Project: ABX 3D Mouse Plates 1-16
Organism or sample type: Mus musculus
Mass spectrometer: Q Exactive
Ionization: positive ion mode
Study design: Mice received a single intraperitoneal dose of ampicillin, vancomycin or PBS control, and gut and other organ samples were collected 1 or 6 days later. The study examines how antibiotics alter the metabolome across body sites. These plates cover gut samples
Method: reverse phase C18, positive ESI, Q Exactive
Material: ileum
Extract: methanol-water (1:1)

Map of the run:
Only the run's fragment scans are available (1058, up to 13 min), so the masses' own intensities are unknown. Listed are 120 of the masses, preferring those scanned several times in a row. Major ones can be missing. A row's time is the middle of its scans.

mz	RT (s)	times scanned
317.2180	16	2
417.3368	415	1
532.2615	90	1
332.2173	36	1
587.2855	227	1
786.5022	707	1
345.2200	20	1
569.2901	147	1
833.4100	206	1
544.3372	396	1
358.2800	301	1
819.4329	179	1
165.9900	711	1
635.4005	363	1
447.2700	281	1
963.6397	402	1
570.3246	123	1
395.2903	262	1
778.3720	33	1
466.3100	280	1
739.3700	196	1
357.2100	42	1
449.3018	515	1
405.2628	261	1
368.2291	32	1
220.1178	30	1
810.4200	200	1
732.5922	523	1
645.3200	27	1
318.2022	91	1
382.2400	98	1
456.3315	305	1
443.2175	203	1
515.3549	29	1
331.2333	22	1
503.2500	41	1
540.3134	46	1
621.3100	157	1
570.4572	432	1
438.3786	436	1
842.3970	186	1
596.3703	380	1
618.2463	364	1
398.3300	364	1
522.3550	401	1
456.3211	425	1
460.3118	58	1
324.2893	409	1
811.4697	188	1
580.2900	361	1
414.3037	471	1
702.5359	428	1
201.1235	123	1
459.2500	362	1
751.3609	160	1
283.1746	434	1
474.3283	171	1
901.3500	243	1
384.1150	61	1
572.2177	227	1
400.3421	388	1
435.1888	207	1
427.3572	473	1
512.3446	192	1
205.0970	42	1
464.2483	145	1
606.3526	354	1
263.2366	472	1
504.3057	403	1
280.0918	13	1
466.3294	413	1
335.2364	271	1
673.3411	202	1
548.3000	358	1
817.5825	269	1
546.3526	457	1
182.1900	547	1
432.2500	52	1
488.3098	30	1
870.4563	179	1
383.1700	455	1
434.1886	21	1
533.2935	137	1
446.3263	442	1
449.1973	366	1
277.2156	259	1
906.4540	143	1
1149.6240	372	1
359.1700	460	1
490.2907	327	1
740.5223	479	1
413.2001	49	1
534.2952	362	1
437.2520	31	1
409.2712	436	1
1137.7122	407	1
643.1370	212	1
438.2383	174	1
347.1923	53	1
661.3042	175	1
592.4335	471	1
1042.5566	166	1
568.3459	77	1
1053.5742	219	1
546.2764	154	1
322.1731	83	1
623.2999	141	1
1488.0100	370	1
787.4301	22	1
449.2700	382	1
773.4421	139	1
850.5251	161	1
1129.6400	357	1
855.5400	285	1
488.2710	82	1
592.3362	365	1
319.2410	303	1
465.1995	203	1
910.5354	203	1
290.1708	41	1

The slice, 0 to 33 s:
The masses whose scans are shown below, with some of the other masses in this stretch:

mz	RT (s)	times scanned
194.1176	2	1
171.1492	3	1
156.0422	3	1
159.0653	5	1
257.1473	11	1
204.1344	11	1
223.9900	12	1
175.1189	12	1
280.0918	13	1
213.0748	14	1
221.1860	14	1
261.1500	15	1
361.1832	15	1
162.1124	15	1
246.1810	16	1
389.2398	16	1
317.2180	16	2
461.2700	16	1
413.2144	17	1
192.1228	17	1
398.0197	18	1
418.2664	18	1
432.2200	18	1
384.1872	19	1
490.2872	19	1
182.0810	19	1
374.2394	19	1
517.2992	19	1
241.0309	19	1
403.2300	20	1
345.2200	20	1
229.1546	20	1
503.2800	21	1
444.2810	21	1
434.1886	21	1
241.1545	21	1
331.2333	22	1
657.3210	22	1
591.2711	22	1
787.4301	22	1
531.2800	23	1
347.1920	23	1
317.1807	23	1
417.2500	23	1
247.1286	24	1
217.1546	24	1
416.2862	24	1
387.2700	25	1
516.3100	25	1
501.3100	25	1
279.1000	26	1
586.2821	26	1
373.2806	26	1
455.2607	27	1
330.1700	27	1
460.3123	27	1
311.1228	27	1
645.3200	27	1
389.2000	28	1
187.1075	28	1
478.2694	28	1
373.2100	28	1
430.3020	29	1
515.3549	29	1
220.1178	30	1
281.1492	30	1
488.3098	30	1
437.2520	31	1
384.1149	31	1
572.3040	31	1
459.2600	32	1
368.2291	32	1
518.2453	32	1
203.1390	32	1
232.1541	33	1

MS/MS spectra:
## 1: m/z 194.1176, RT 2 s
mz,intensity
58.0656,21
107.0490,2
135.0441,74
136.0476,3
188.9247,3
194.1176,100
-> [M]+ of C11H16NO2; best candidate, uncertain: (4-carboxyphenyl)methyl-trimethylazanium, C[N+](C)(C)Cc1ccc(C(=O)O)cc1. Confidence 0.58.
Peaks: m/z 194.1176 precursor; m/z 135.0441 C8H7O2+ (loss of C3H9N); m/z 58.0656 C3H8N+ (loss of C8H8O2)
Possible structures for C11H16NO2 [M]+ (probability): (4-carboxyphenyl)methyl-trimethylazanium, C[N+](C)(C)Cc1ccc(C(=O)O)cc1 (58%); (3-carboxyphenyl)methyl-trimethylazanium, C[N+](C)(C)Cc1cccc(C(=O)O)c1 (6%); none of these (36%)

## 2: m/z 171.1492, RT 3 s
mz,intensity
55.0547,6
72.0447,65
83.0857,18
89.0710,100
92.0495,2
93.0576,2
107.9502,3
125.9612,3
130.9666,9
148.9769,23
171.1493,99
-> C9H19N2O+; most likely C9H18N2O as [M+H]+. No structure assigned. Confidence 0.89.
Peaks: m/z 171.1493 precursor; m/z 89.0710 C3H9N2O+ (loss of C6H10); m/z 83.0857 C6H11+ (loss of C3H8N2O); m/z 72.0447 C3H6NO+ (loss of C6H13N); m/z 55.0547 C4H7+ (loss of C5H12N2O)
Possible structures for C9H18N2O [M+H]+ (probability): 3-Cyclohexyl-1,1-dimethylurea, CN(C)C(=O)NC1CCCCC1 (28%); none of these (72%)

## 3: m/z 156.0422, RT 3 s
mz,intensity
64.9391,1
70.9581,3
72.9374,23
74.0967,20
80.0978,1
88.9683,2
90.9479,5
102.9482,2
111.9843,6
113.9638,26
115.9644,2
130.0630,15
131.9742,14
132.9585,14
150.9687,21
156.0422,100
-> Likely inorganic or metal-containing ion. A better scan would help confirm this. Confidence 0.78.

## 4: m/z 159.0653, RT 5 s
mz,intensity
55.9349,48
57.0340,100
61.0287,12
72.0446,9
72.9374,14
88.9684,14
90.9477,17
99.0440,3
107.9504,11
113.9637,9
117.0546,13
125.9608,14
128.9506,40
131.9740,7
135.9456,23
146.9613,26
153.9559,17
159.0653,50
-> Tentative composition C7H11O4+. Possibly formed in the source.

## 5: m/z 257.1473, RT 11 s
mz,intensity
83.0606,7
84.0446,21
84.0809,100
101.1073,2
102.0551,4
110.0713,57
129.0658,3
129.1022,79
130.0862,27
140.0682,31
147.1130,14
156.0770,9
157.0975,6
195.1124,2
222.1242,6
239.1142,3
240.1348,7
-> Tentative composition C10H22N2NaO4+. Confidence 0.52.
Peaks: m/z 157.0975 C7H13N2O2+; m/z 147.1130 C6H15N2O2+ (loss of C4H7NaO2); m/z 140.0682 C5H11NNaO2+ (loss of C5H11NO2); m/z 130.0862 C6H12NO2+ (loss of C4H10NNaO2); m/z 84.0809 C5H10N+ (loss of C5H12NNaO4); m/z 84.0446 C4H6NO+; m/z 83.0606 C4H7N2+

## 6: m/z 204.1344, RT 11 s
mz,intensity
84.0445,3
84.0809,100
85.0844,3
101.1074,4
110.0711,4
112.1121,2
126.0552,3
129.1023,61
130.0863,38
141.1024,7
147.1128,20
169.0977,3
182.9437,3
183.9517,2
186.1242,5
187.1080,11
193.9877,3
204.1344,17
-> [M+H]+ of C8H17N3O3; a weak lead is GK dipeptide, NCCCCC(NC(=O)CN)C(=O)O or something close to it. Confidence 0.51. Class: Carboxylic acids and derivatives.
Peaks: m/z 204.1344 precursor; m/z 187.1080 C8H15N2O3+ (loss of NH3); m/z 186.1242 C8H16N3O2+ (loss of H2O); m/z 147.1128 C6H15N2O2+ (loss of C2H3NO); m/z 141.1024 C7H13N2O+ (loss of CH5NO2); m/z 130.0863 C6H12NO2+ (loss of C2H6N2O); m/z 84.0809 C5H10N+ (loss of C3H8N2O3)

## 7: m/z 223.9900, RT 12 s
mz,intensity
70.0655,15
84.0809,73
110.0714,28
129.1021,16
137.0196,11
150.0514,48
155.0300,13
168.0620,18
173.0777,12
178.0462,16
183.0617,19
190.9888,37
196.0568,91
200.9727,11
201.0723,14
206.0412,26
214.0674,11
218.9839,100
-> Formula: undetermined. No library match.

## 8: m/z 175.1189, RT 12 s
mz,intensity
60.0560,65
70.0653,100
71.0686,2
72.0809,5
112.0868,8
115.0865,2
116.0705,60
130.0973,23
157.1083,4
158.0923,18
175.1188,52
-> Arginine, C6H14N4O2, [M+H]+, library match (level 2). SMILES N=C(N)NCCCC(N)C(=O)O. Belongs to Organic acids and derivatives / Carboxylic acids and derivatives.
Peaks: m/z 175.1188 precursor; m/z 158.0923 C6H12N3O2+ (loss of NH3); m/z 157.1083 C6H13N4O+ (loss of H2O); m/z 130.0973 C5H12N3O+ (loss of CH3NO); m/z 116.0705 C5H10NO2+ (piece *CCCC(N)C(=O)O); m/z 115.0865 C5H11N2O+ (loss of CH4N2O); m/z 112.0868 C5H10N3+ (loss of CH5NO2); m/z 72.0809 C4H10N+ (loss of C2H5N3O2); m/z 70.0653 C4H8N+ (loss of C2H7N3O2)

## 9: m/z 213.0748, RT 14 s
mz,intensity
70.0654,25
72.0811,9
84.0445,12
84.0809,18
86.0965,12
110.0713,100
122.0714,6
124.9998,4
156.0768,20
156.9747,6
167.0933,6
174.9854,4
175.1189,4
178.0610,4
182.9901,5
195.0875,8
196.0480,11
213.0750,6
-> Elutes with scan 8, and together they fit one molecule, C6H14N4O2, as [M+H]+ there and [M+K]+ here. [M+K]+ of C6H14N4O2; a weak lead is Arginine, NC(N)=NCCCC(N)C(=O)O or something close to it. Confidence 0.58. Class: Carboxylic acids and derivatives.
Peaks: m/z 213.0750 precursor; m/z 196.0480 C6H11KN3O2+ (loss of NH3); m/z 156.0768 C6H10N3O2+; m/z 124.9998 C4H6KO2+ (loss of C2H8N4); m/z 122.0714 C6H8N3+; m/z 110.0713 C5H8N3+; m/z 86.0965 C5H12N+ (loss of CH2KN3O2); m/z 84.0809 C5H10N+ (loss of CH4KN3O2); m/z 84.0445 C4H6NO+ (loss of C2H8KN3O); m/z 72.0811 C4H10N+ (loss of C2H4KN3O2); m/z 70.0654 C4H8N+ (loss of C2H6KN3O2)
Possible structures for C6H14N4O2 [M+K]+ (probability): Arginine, NC(N)=NCCCC(N)C(=O)O (34%); none of these (66%)

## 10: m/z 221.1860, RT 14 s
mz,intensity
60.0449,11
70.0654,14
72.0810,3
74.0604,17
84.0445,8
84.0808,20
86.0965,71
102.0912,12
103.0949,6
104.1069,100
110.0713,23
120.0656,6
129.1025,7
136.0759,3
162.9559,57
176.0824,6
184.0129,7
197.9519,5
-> Fragments with one fitting formula: 120.0656 C4H10NO3+, 104.1069 C5H14NO+, 102.0912 C5H12NO+, 86.0965 C5H12N+, 74.0604 C3H8NO+, 60.0449 C2H6NO+. Possible markers: 104.1069 (choline), 86.0965 (leucine or isoleucine immonium). Formula: undetermined. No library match.

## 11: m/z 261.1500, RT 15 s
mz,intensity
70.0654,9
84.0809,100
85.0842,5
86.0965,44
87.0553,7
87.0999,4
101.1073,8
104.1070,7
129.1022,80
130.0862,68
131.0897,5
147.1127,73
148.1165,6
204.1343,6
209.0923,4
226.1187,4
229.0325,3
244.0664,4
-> Formula: undetermined. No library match.

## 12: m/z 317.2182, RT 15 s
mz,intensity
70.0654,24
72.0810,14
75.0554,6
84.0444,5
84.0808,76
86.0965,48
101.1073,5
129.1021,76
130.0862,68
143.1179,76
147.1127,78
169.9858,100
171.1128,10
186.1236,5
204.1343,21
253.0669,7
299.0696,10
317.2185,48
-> Ion formula C14H29N4O4+; adduct and structure open. Confidence 1.00. Class: Polypeptides.
Peaks: m/z 317.2185 precursor; m/z 204.1343 C8H18N3O3+ (loss of C6H11NO); m/z 186.1236 C8H16N3O2+ (loss of C6H13NO2); m/z 171.1128 C8H15N2O2+ (loss of C6H14N2O2); m/z 147.1127 C6H15N2O2+ (loss of C8H14N2O2); m/z 143.1179 C7H15N2O+ (loss of C7H14N2O3); m/z 130.0862 C6H12NO2+ (loss of C8H17N3O2); m/z 101.1073 C5H13N2+; m/z 86.0965 C5H12N+; m/z 84.0808 C5H10N+; m/z 84.0444 C4H6NO+; m/z 75.0554 C2H7N2O+; m/z 72.0810 C4H10N+; m/z 70.0654 C4H8N+

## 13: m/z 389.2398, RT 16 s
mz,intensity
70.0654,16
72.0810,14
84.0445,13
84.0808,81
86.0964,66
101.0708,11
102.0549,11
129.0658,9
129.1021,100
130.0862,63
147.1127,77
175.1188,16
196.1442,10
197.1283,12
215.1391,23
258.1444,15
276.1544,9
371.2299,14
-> [M+H]+ of C17H32N4O6; a weak lead is glutamylleucyllysine, CC(C)CC(NC(=O)C(N)CCC(=O)O)C(=O)NC(CCCCN)C(=O)O or something close to it. Confidence 0.52. Class: Polypeptides.
Peaks: m/z 371.2299 C17H31N4O5+ (loss of H2O); m/z 276.1544 C11H22N3O5+ (loss of C6H11NO); m/z 258.1444 C11H20N3O4+ (loss of C6H13NO2); m/z 215.1391 C10H19N2O3+ (loss of C7H14N2O3); m/z 197.1283 C10H17N2O2+ (loss of C7H16N2O4); m/z 196.1442 C10H18N3O+ (loss of C7H15NO5); m/z 175.1188 C6H15N4O2+; m/z 147.1127 C6H15N2O2+; m/z 130.0862 C6H12NO2+; m/z 129.0658 C5H9N2O2+; m/z 102.0549 C4H8NO2+; m/z 101.0708 C4H9N2O+; m/z 86.0964 C5H12N+; m/z 84.0808 C5H10N+; m/z 84.0445 C4H6NO+; m/z 72.0810 C4H10N+; m/z 70.0654 C4H8N+
Possible structures for C17H32N4O6 [M+H]+ (probability): glutamylleucyllysine, CC(C)CC(NC(=O)C(N)CCC(=O)O)C(=O)NC(CCCCN)C(=O)O (21%); leucylglutamyllysine, CC(C)CC(N)C(=O)NC(CCC(=O)O)C(=O)NC(CCCCN)C(=O)O (9%); glutamylisoleucyllysine, CCC(C)C(NC(=O)C(N)CCC(=O)O)C(=O)NC(CCCCN)C(=O)O (6%); IEK, CCC(C)C(N)C(=O)NC(CCC(=O)O)C(=O)NC(CCCCN)C(=O)O (4%); none of these (60%)

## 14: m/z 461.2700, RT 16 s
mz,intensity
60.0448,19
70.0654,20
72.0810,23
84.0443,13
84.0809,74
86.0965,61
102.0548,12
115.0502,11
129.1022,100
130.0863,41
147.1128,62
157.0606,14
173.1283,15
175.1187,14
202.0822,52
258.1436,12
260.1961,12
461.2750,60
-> Fragments with one fitting formula: 173.1283 C8H17N2O2+, 157.0606 C6H9N2O3+, 147.1128 C6H15N2O2+, 130.0863 C6H12NO2+, 115.0502 C4H7N2O2+, 102.0548 C4H8NO2+, 86.0965 C5H12N+, 84.0809 C5H10N+, 84.0443 C4H6NO+, 72.0810 C4H10N+, 70.0654 C4H8N+, 60.0448 C2H6NO+. Possible markers: 86.0965 (leucine or isoleucine immonium), 84.0809 (lysine or pipecolate immonium), 70.0654 (proline immonium). Formula: undetermined. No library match.

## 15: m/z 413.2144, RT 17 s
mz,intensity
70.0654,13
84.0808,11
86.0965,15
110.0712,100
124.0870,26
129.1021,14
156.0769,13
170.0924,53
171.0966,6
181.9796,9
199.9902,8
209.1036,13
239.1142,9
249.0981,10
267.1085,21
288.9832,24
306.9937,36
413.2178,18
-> Tentative composition C17H29N6O6+. Confidence 0.54.
Peaks: m/z 413.2178 precursor; m/z 267.1085 C11H15N4O4+ (loss of C6H14N2O2); m/z 249.0981 C11H13N4O3+ (loss of C6H16N2O3); m/z 239.1142 C10H15N4O3+ (loss of C7H14N2O3); m/z 209.1036 C9H13N4O2+; m/z 170.0924 C7H12N3O2+; m/z 156.0769 C6H10N3O2+; m/z 124.0870 C6H10N3+; m/z 110.0712 C5H8N3+; m/z 86.0965 C5H12N+; m/z 84.0808 C5H10N+; m/z 70.0654 C4H8N+
Possible structures for C17H28N6O6 [M+H]+ (probability): histidylglutamyllysine, NCCCCC(NC(=O)C(CCC(=O)O)NC(=O)C(N)Cc1cnc[nH]1)C(=O)O (21%); NCCCCC(NC(=O)C(Cc1cnc[nH]1)NC(=O)C(N)CCC(=O)O)C(=O)O (4%); none of these (75%)

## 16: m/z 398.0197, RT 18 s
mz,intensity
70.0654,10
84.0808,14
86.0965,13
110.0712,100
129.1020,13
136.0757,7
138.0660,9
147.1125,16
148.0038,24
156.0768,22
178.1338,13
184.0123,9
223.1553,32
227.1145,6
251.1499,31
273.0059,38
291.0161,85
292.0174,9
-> Fragments with one fitting formula: 156.0768 C6H10N3O2+, 147.1125 C6H15N2O2+, 138.0660 C6H8N3O+, 136.0757 C8H10NO+, 110.0712 C5H8N3+, 86.0965 C5H12N+, 84.0808 C5H10N+, 70.0654 C4H8N+. Possible markers: 110.0712 (histidine immonium). Formula: undetermined. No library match.

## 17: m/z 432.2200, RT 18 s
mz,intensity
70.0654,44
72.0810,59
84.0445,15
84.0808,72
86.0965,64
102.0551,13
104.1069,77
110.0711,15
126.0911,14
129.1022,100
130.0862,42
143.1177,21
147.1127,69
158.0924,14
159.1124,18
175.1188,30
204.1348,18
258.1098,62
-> Fragments with one fitting formula: 159.1124 C7H15N2O2+, 158.0924 C6H12N3O2+, 147.1127 C6H15N2O2+, 143.1177 C7H15N2O+, 130.0862 C6H12NO2+, 126.0911 C7H12NO+, 110.0711 C5H8N3+, 104.1069 C5H14NO+, 102.0551 C4H8NO2+, 86.0965 C5H12N+, 84.0808 C5H10N+, 84.0445 C4H6NO+, 72.0810 C4H10N+, 70.0654 C4H8N+. Possible markers: 104.1069 (choline), 86.0965 (leucine or isoleucine immonium), 84.0808 (lysine or pipecolate immonium). Ranked ion formulas (unconfirmed): C16H30N7O7+, score 0.08. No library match.

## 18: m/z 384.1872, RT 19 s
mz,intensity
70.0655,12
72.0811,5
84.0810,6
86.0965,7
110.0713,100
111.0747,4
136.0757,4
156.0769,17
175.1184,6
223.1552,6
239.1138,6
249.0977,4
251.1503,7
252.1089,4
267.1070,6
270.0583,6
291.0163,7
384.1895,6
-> [M+H]+ of C16H25N5O6; a weak lead is CC(C)CC(NC(=O)C(Cc1cnc[nH]1)NC(=O)C(N)CC(=O)O)C(=O)O or something close to it. Confidence 0.52. Class: Polypeptides.
Peaks: m/z 384.1895 precursor; m/z 252.1089 C10H14N5O3+ (loss of C6H12O3); m/z 251.1503 C12H19N4O2+ (loss of C4H7NO4); m/z 249.0977 C11H13N4O3+ (loss of C5H13NO3); m/z 239.1138 C10H15N4O3+ (loss of C6H11NO3); m/z 223.1552 C11H19N4O+ (loss of C5H7NO5); m/z 175.1184 C6H15N4O2+; m/z 156.0769 C6H10N3O2+; m/z 136.0757 C8H10NO+; m/z 110.0713 C5H8N3+; m/z 86.0965 C5H12N+; m/z 84.0810 C5H10N+; m/z 72.0811 C4H10N+; m/z 70.0655 C4H8N+

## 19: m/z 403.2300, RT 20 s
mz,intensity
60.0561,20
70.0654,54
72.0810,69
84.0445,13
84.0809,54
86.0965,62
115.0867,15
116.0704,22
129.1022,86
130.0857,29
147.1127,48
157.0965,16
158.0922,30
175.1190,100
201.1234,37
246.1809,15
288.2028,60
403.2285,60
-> C16H31N6O6+; most likely C16H30N6O6 as [M+H]+. No structure assigned. Confidence 1.00. Class: Polypeptides.
Peaks: m/z 403.2285 precursor; m/z 288.2028 C12H26N5O3+ (loss of C4H5NO3); m/z 246.1809 C11H24N3O3+ (loss of C5H7N3O3); m/z 201.1234 C9H17N2O3+; m/z 175.1190 C6H15N4O2+; m/z 158.0922 C6H12N3O2+; m/z 157.0965 C7H13N2O2+; m/z 147.1127 C6H15N2O2+; m/z 130.0857 C6H12NO2+; m/z 116.0704 C5H10NO2+; m/z 115.0867 C5H11N2O+; m/z 86.0965 C5H12N+; m/z 84.0809 C5H10N+; m/z 84.0445 C4H6NO+; m/z 72.0810 C4H10N+; m/z 70.0654 C4H8N+

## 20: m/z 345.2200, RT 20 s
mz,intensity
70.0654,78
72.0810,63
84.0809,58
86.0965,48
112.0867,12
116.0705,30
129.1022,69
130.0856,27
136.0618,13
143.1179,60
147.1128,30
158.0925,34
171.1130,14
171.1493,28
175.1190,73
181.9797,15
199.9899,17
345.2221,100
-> Fragments with one fitting formula: 171.1493 C9H19N2O+, 171.1130 C8H15N2O2+, 147.1128 C6H15N2O2+, 143.1179 C7H15N2O+, 136.0618 C5H6N5+, 116.0705 C5H10NO2+, 112.0867 C5H10N3+, 86.0965 C5H12N+, 84.0809 C5H10N+, 72.0810 C4H10N+, 70.0654 C4H8N+. Possible markers: 136.0618 (protonated adenine), 86.0965 (leucine or isoleucine immonium), 84.0809 (lysine or pipecolate immonium). Formula: undetermined. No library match.

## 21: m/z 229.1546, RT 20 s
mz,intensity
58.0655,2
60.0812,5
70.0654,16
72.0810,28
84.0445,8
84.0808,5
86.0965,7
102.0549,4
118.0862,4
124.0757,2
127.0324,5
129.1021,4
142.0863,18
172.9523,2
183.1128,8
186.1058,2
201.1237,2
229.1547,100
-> Likely Tmap, CC(C(=O)N1CCCC1C(=O)[O-])[N+](C)(C)C (C11H21N2O3, [M]+). Confidence 0.72. Class: Carboxylic acids and derivatives.
Peaks: m/z 229.1547 precursor; m/z 201.1237 C9H17N2O3+ (loss of C2H4); m/z 183.1128 C9H15N2O2+ (loss of C2H6O); m/z 142.0863 C7H12NO2+ (loss of C4H9NO); m/z 124.0757 C7H10NO+ (loss of C4H11NO2); m/z 118.0862 C5H12NO2+ (loss of C6H9NO); m/z 102.0549 C4H8NO2+ (loss of C7H13NO); m/z 86.0965 C5H12N+ (loss of C6H9NO3); m/z 84.0808 C5H10N+ (loss of C6H11NO3); m/z 84.0445 C4H6NO+ (loss of C7H15NO2); m/z 72.0810 C4H10N+ (loss of C7H11NO3); m/z 70.0654 C4H8N+ pyrrolinium (proline/pyrrolidine immonium); m/z 60.0812 C3H10N+ protonated trimethylamine; m/z 58.0655 C3H8N+ (loss of C8H13NO3)
Possible structures for C11H20N2O3 [M]+ (probability): Tmap, CC(C(=O)N1CCCC1C(=O)[O-])[N+](C)(C)C (72%); none of these (28%)

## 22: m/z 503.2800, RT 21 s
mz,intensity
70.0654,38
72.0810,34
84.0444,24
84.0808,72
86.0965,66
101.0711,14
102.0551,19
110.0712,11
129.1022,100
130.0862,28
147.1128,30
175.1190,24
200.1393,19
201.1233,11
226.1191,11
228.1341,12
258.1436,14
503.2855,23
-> Fragments with one fitting formula: 147.1128 C6H15N2O2+, 130.0862 C6H12NO2+, 110.0712 C5H8N3+, 102.0551 C4H8NO2+, 101.0711 C4H9N2O+, 86.0965 C5H12N+, 84.0808 C5H10N+, 84.0444 C4H6NO+, 72.0810 C4H10N+, 70.0654 C4H8N+. Possible markers: 86.0965 (leucine or isoleucine immonium), 84.0808 (lysine or pipecolate immonium), 84.0444 (glutamate or glutamine fragment). Formula: undetermined. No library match.

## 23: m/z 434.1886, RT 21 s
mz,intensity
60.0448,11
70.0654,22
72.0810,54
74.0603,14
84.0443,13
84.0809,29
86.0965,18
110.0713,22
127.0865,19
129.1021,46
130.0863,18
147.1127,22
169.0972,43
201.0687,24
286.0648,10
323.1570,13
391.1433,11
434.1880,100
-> Fragments with one fitting formula: 169.0972 C8H13N2O2+, 147.1127 C6H15N2O2+, 130.0863 C6H12NO2+, 127.0865 C6H11N2O+, 110.0713 C5H8N3+, 86.0965 C5H12N+, 84.0809 C5H10N+, 84.0443 C4H6NO+, 74.0603 C3H8NO+, 72.0810 C4H10N+, 70.0654 C4H8N+, 60.0448 C2H6NO+. Possible markers: 110.0713 (histidine immonium), 86.0965 (leucine or isoleucine immonium), 84.0809 (lysine or pipecolate immonium). Ranked ion formulas (unconfirmed): C25H28N3O2S+, score 0.26. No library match.

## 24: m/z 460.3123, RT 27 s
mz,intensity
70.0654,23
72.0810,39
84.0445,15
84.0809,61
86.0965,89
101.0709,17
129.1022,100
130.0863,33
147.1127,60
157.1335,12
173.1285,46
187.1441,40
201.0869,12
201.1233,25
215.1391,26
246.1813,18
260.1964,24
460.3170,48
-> C21H42N5O6+; most likely C21H41N5O6 as [M+H]+. No structure assigned. Confidence 0.93. Class: Polypeptides.
Peaks: m/z 460.3170 precursor; m/z 260.1964 C12H26N3O3+; m/z 246.1813 C11H24N3O3+; m/z 215.1391 C10H19N2O3+; m/z 201.1233 C9H17N2O3+; m/z 201.0869 C8H13N2O4+; m/z 187.1441 C9H19N2O2+; m/z 173.1285 C8H17N2O2+; m/z 157.1335 C8H17N2O+; m/z 147.1127 C6H15N2O2+; m/z 130.0863 C6H12NO2+; m/z 101.0709 C4H9N2O+; m/z 86.0965 C5H12N+; m/z 84.0809 C5H10N+; m/z 84.0445 C4H6NO+; m/z 72.0810 C4H10N+; m/z 70.0654 C4H8N+
Possible structures for C21H41N5O6 [M+H]+ (probability): CC(C)CC(N)C(=O)NC(C(=O)NC(C(=O)NC(CCCCN)C(=O)O)C(C)C)C(C)O (in silico) (6%); CC(C)CC(NC(=O)C(NC(=O)C(N)C(C)C)C(C)O)C(=O)NC(CCCCN)C(=O)O (in silico) (4%); none of these (90%)

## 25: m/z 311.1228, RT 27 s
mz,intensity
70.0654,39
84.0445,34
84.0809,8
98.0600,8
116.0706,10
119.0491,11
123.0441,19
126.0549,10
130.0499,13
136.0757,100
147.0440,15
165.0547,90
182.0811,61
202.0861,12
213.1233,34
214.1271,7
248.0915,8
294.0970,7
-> Tentative: Glutamyltyrosine (C14H18N2O6, [M+H]+), OC(=O)C(Cc1ccc(O)cc1)N=C(O)CCC(N)C(=O)O, or a close isomer. Compound class: Organic acids and derivatives / Carboxylic acids and derivatives.
Peaks: m/z 294.0970 C14H16NO6+ (loss of NH3); m/z 248.0915 C13H14NO4+ (loss of CH5NO2); m/z 202.0861 C12H12NO2+ (loss of C2H7NO4); m/z 182.0811 C9H12NO3+ (loss of C5H7NO3); m/z 165.0547 C9H9O3+ (loss of C5H10N2O3); m/z 147.0440 C9H7O2+ (loss of C5H12N2O4); m/z 136.0757 C8H10NO+ (loss of C6H9NO5); m/z 130.0499 C5H8NO3+ (loss of C9H11NO3); m/z 123.0441 C7H7O2+ (loss of C7H12N2O4); m/z 119.0491 C8H7O+ (loss of C6H12N2O5); m/z 84.0445 C4H6NO+

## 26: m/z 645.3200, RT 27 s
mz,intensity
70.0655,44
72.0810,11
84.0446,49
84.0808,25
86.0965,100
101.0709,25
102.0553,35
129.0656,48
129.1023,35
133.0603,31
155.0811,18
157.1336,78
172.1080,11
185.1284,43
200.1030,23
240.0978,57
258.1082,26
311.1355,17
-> C26H45N8O11+; most likely C26H44N8O11 as [M+H]+. No structure assigned. Confidence 0.98.
Peaks: m/z 258.1082 C10H16N3O5+; m/z 240.0978 C10H14N3O4+; m/z 200.1030 C8H14N3O3+; m/z 185.1284 C9H17N2O2+; m/z 172.1080 C7H14N3O2+; m/z 157.1336 C8H17N2O+; m/z 155.0811 C7H11N2O2+; m/z 133.0603 C4H9N2O3+; m/z 129.0656 C5H9N2O2+; m/z 102.0553 C4H8NO2+; m/z 101.0709 C4H9N2O+; m/z 86.0965 C5H12N+; m/z 84.0808 C5H10N+; m/z 84.0446 C4H6NO+; m/z 72.0810 C4H10N+; m/z 70.0655 C4H8N+

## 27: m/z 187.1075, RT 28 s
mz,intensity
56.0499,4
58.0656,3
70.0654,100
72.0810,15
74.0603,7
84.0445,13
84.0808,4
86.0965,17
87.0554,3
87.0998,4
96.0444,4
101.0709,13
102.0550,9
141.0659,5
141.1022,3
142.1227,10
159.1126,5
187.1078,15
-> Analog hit: H-Pro-Val-OH | CC(C)C(NC(=O)C1CCCN1)C(=O)O | [M+H]+ | delta -28.0313 | -C2H4. 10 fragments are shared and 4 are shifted. Formula C8H14N2O3, [M+H]+. The link is tentative.
Peaks: m/z 187.1078 precursor; m/z 159.1126 C7H15N2O2+ (loss of CO); m/z 141.1022 C7H13N2O+ (loss of CH2O2); m/z 102.0550 C4H8NO2+ (loss of C4H7NO); m/z 101.0709 C4H9N2O+ (loss of C4H6O2); m/z 86.0965 C5H12N+ (loss of C3H3NO3); m/z 84.0808 C5H10N+ (loss of C3H5NO3); m/z 84.0445 C4H6NO+ (loss of C4H9NO2); m/z 74.0603 C3H8NO+ (loss of C5H7NO2); m/z 72.0810 C4H10N+ (loss of C4H5NO3); m/z 70.0654 C4H8N+ (loss of C4H7NO3); m/z 58.0656 C3H8N+ (loss of C5H7NO3); m/z 56.0499 C3H6N+ (loss of C5H9NO3)

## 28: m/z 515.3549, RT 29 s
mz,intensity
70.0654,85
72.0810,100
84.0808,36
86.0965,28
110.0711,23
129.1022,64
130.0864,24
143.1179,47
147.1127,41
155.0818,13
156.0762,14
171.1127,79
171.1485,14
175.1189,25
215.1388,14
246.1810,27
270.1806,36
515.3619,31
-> C24H47N6O6+; most likely C24H46N6O6 as [M+H]+. No structure assigned. Confidence 0.97. Class: Polypeptides.
Peaks: m/z 270.1806 C13H24N3O3+; m/z 246.1810 C11H24N3O3+; m/z 215.1388 C10H19N2O3+; m/z 175.1189 C6H15N4O2+; m/z 171.1485 C9H19N2O+; m/z 171.1127 C8H15N2O2+; m/z 156.0762 C6H10N3O2+; m/z 155.0818 C7H11N2O2+; m/z 147.1127 C6H15N2O2+; m/z 143.1179 C7H15N2O+; m/z 130.0864 C6H12NO2+; m/z 110.0711 C5H8N3+; m/z 86.0965 C5H12N+; m/z 84.0808 C5H10N+; m/z 72.0810 C4H10N+; m/z 70.0654 C4H8N+
Possible structures for C24H46N6O6 [M+H]+ (probability): CC(N)C(=O)NC(C(=O)NC(C(=O)NC(C(=O)NC(CCCCN)C(=O)O)C(C)C)C(C)C)C(C)C (in silico) (18%); none of these (82%)

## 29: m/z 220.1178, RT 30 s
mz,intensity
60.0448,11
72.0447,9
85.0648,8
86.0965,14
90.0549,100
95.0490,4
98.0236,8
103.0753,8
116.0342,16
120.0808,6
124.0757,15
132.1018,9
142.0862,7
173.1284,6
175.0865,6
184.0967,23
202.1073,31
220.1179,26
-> C9H17NO5, seen as [M+H]+. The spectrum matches pantothenic acid, CC(C)(CO)C(O)C(=O)NCCC(=O)O (MSI level 2). Belongs to Organooxygen compounds.
Peaks: m/z 220.1179 precursor; m/z 202.1073 C9H16NO4+ (loss of H2O); m/z 184.0967 C9H14NO3+ (loss of 2 H2O); m/z 142.0862 C7H12NO2+ (loss of C2H6O3); m/z 124.0757 C7H10NO+; m/z 116.0342 C4H6NO3+ (piece *C(=O)NCCC(=O)O); m/z 103.0753 C5H11O2+ (piece *C(O)C(C)(C)CO); m/z 98.0236 C4H4NO2+; m/z 95.0490 C6H7O+; m/z 90.0549 C3H8NO2+ (loss of C6H10O3); m/z 86.0965 C5H12N+ (loss of C4H6O5); m/z 85.0648 C5H9O+ (loss of C4H9NO4); m/z 72.0447 C3H6NO+ (loss of C6H12O4)

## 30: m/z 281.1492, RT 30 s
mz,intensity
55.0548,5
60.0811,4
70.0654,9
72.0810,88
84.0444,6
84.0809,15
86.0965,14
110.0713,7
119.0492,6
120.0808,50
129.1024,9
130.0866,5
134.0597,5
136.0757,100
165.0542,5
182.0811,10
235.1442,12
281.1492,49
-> C14H21N2O4+; most likely C14H20N2O4 as [M+H]+. No structure assigned. Confidence 0.99. Class: Carboxylic acids and derivatives.
Peaks: m/z 281.1492 precursor; m/z 235.1442 C13H19N2O2+ (loss of CH2O2); m/z 182.0811 C9H12NO3+ (loss of C5H9NO); m/z 165.0542 C9H9O3+ (loss of C5H12N2O); m/z 136.0757 C8H10NO+ (loss of C6H11NO3); m/z 134.0597 C8H8NO+ (loss of C6H13NO3); m/z 130.0866 C6H12NO2+ (loss of C8H9NO2); m/z 120.0808 C8H10N+ (loss of C6H11NO4); m/z 119.0492 C8H7O+ (loss of C6H14N2O3); m/z 86.0965 C5H12N+ (loss of C9H9NO4); m/z 84.0809 C5H10N+ (loss of C9H11NO4); m/z 84.0444 C4H6NO+ (loss of C10H15NO3); m/z 72.0810 C4H10N+; m/z 70.0654 C4H8N+; m/z 60.0811 C3H10N+; m/z 55.0548 C4H7+
Possible structures for C14H20N2O4 [M+H]+ (probability): Val-Tyr, CC(C)C(N)C(=O)NC(Cc1ccc(O)cc1)C(=O)O (17%); Tyrosyl-Valine, CC(C)C(NC(=O)C(N)Cc1ccc(O)cc1)C(=O)O (4%); none of these (79%)

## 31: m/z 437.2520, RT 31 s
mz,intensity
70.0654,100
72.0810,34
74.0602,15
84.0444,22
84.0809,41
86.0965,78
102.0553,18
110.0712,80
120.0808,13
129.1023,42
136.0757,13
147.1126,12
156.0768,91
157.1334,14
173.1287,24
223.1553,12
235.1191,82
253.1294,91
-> C20H33N6O5+; most likely C20H32N6O5 as [M+H]+. No structure assigned. Confidence 0.93. Class: Polypeptides.
Peaks: m/z 253.1294 C11H17N4O3+ (loss of C9H16N2O2); m/z 235.1191 C11H15N4O2+; m/z 223.1553 C11H19N4O+; m/z 173.1287 C8H17N2O2+; m/z 157.1334 C8H17N2O+; m/z 156.0768 C6H10N3O2+; m/z 147.1126 C6H15N2O2+; m/z 136.0757 C8H10NO+; m/z 120.0808 C8H10N+; m/z 110.0712 C5H8N3+; m/z 102.0553 C4H8NO2+; m/z 86.0965 C5H12N+; m/z 84.0809 C5H10N+; m/z 84.0444 C4H6NO+; m/z 74.0602 C3H8NO+; m/z 72.0810 C4H10N+; m/z 70.0654 C4H8N+

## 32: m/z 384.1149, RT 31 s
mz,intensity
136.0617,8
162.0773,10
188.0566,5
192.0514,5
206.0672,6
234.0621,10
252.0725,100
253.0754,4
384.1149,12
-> [M+H]+, C14H17N5O8, O=C(O)CC(Nc1ncnc2c1ncn2C1OC(CO)C(O)C1O)C(=O)O, S-N6-succinyladenosine [level 2]. Class: Nucleosides, nucleotides, and analogues > Purine nucleosides.
Peaks: m/z 384.1149 precursor; m/z 252.0725 C9H10N5O4+ (piece *n1cnc2c(NC(CC(=O)O)C(=O)O)ncnc21); m/z 234.0621 C9H8N5O3+ (loss of C5H10O5); m/z 206.0672 C8H8N5O2+ (loss of C6H10O6); m/z 192.0514 C7H6N5O2+ (loss of C7H12O6); m/z 188.0566 C8H6N5O+ (loss of C6H12O7); m/z 162.0773 C7H8N5+; m/z 136.0617 C5H6N5+ protonated adenine

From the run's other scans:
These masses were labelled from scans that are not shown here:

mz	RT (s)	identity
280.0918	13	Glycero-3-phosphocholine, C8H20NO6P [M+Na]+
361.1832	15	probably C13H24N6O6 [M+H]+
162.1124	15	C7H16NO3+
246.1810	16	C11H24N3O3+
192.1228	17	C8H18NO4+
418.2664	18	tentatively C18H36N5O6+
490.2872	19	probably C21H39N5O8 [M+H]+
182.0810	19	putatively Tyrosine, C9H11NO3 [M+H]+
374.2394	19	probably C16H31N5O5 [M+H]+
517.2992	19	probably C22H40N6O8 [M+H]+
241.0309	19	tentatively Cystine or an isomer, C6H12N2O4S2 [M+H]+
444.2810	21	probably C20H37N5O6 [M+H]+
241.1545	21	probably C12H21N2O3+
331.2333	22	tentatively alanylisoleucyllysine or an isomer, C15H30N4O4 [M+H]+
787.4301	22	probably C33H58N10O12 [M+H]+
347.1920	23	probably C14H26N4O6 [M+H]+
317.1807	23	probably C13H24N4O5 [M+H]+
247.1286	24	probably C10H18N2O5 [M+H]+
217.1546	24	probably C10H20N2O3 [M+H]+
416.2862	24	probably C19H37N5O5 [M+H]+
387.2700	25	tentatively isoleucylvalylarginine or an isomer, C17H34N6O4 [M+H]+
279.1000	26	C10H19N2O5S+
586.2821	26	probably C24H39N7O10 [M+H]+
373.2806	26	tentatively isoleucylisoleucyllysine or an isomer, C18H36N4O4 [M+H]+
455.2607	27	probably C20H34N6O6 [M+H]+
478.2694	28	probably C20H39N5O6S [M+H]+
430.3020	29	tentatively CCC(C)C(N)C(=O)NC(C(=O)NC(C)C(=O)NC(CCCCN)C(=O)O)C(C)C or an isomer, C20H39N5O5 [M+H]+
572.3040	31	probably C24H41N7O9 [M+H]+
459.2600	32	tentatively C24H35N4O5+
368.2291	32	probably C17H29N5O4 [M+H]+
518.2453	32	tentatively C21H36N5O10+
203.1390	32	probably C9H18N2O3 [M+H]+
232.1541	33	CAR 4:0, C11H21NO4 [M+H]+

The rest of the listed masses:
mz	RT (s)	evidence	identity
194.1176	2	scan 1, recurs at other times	tentatively (4-carboxyphenyl)methyl-trimethylazanium, C11H16NO2 [M]+, usually a lab contaminant (perhaps background, or a peak's tail)
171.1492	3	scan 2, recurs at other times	probably C9H18N2O [M+H]+ (perhaps background, or a peak's tail)
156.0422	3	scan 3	probably an inorganic or metal-containing ion
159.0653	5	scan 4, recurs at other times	tentatively C7H11O4+ (perhaps background, or a peak's tail)
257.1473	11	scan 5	tentatively C10H22N2NaO4+
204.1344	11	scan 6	tentatively GK dipeptide or an isomer, C8H17N3O3 [M+H]+
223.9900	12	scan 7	no label
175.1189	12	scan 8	putatively Arginine, C6H14N4O2 [M+H]+
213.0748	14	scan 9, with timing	probably [M+K]+ of the molecule that gives 175.1189 (putatively Arginine)
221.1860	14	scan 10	no label
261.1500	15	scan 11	no label
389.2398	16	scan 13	tentatively glutamylleucyllysine or an isomer, C17H32N4O6 [M+H]+
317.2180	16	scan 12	C14H29N4O4+
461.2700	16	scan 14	no label
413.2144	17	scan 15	tentatively C17H29N6O6+
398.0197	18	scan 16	no label
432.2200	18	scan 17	no label
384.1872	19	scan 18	tentatively CC(C)CC(NC(=O)C(Cc1cnc[nH]1)NC(=O)C(N)CC(=O)O)C(=O)O or an isomer, C16H25N5O6 [M+H]+
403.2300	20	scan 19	probably C16H30N6O6 [M+H]+
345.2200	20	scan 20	no label
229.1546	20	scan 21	likely Tmap, C11H21N2O3 [M]+
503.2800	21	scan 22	no label
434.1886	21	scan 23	no label
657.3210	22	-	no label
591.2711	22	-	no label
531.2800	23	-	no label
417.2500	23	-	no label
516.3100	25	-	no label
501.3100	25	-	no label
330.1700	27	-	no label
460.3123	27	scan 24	probably C21H41N5O6 [M+H]+
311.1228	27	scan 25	tentatively Glutamyltyrosine or an isomer, C14H18N2O6 [M+H]+
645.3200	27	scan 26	probably C26H44N8O11 [M+H]+
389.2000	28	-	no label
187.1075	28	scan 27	probably C8H14N2O3 [M+H]+
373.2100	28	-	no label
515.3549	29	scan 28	probably C24H46N6O6 [M+H]+
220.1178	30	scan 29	putatively pantothenic acid, C9H17NO5 [M+H]+
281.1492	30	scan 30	probably C14H20N2O4 [M+H]+
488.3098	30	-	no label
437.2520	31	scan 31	probably C20H32N6O5 [M+H]+
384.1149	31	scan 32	putatively S-N6-succinyladenosine, C14H17N5O8 [M+H]+

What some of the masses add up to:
- At 12 s, 2 masses probably come from one molecule, putatively Arginine (C6H14N4O2): 175.1189 [M+H]+ and 213.0748 [M+K]+.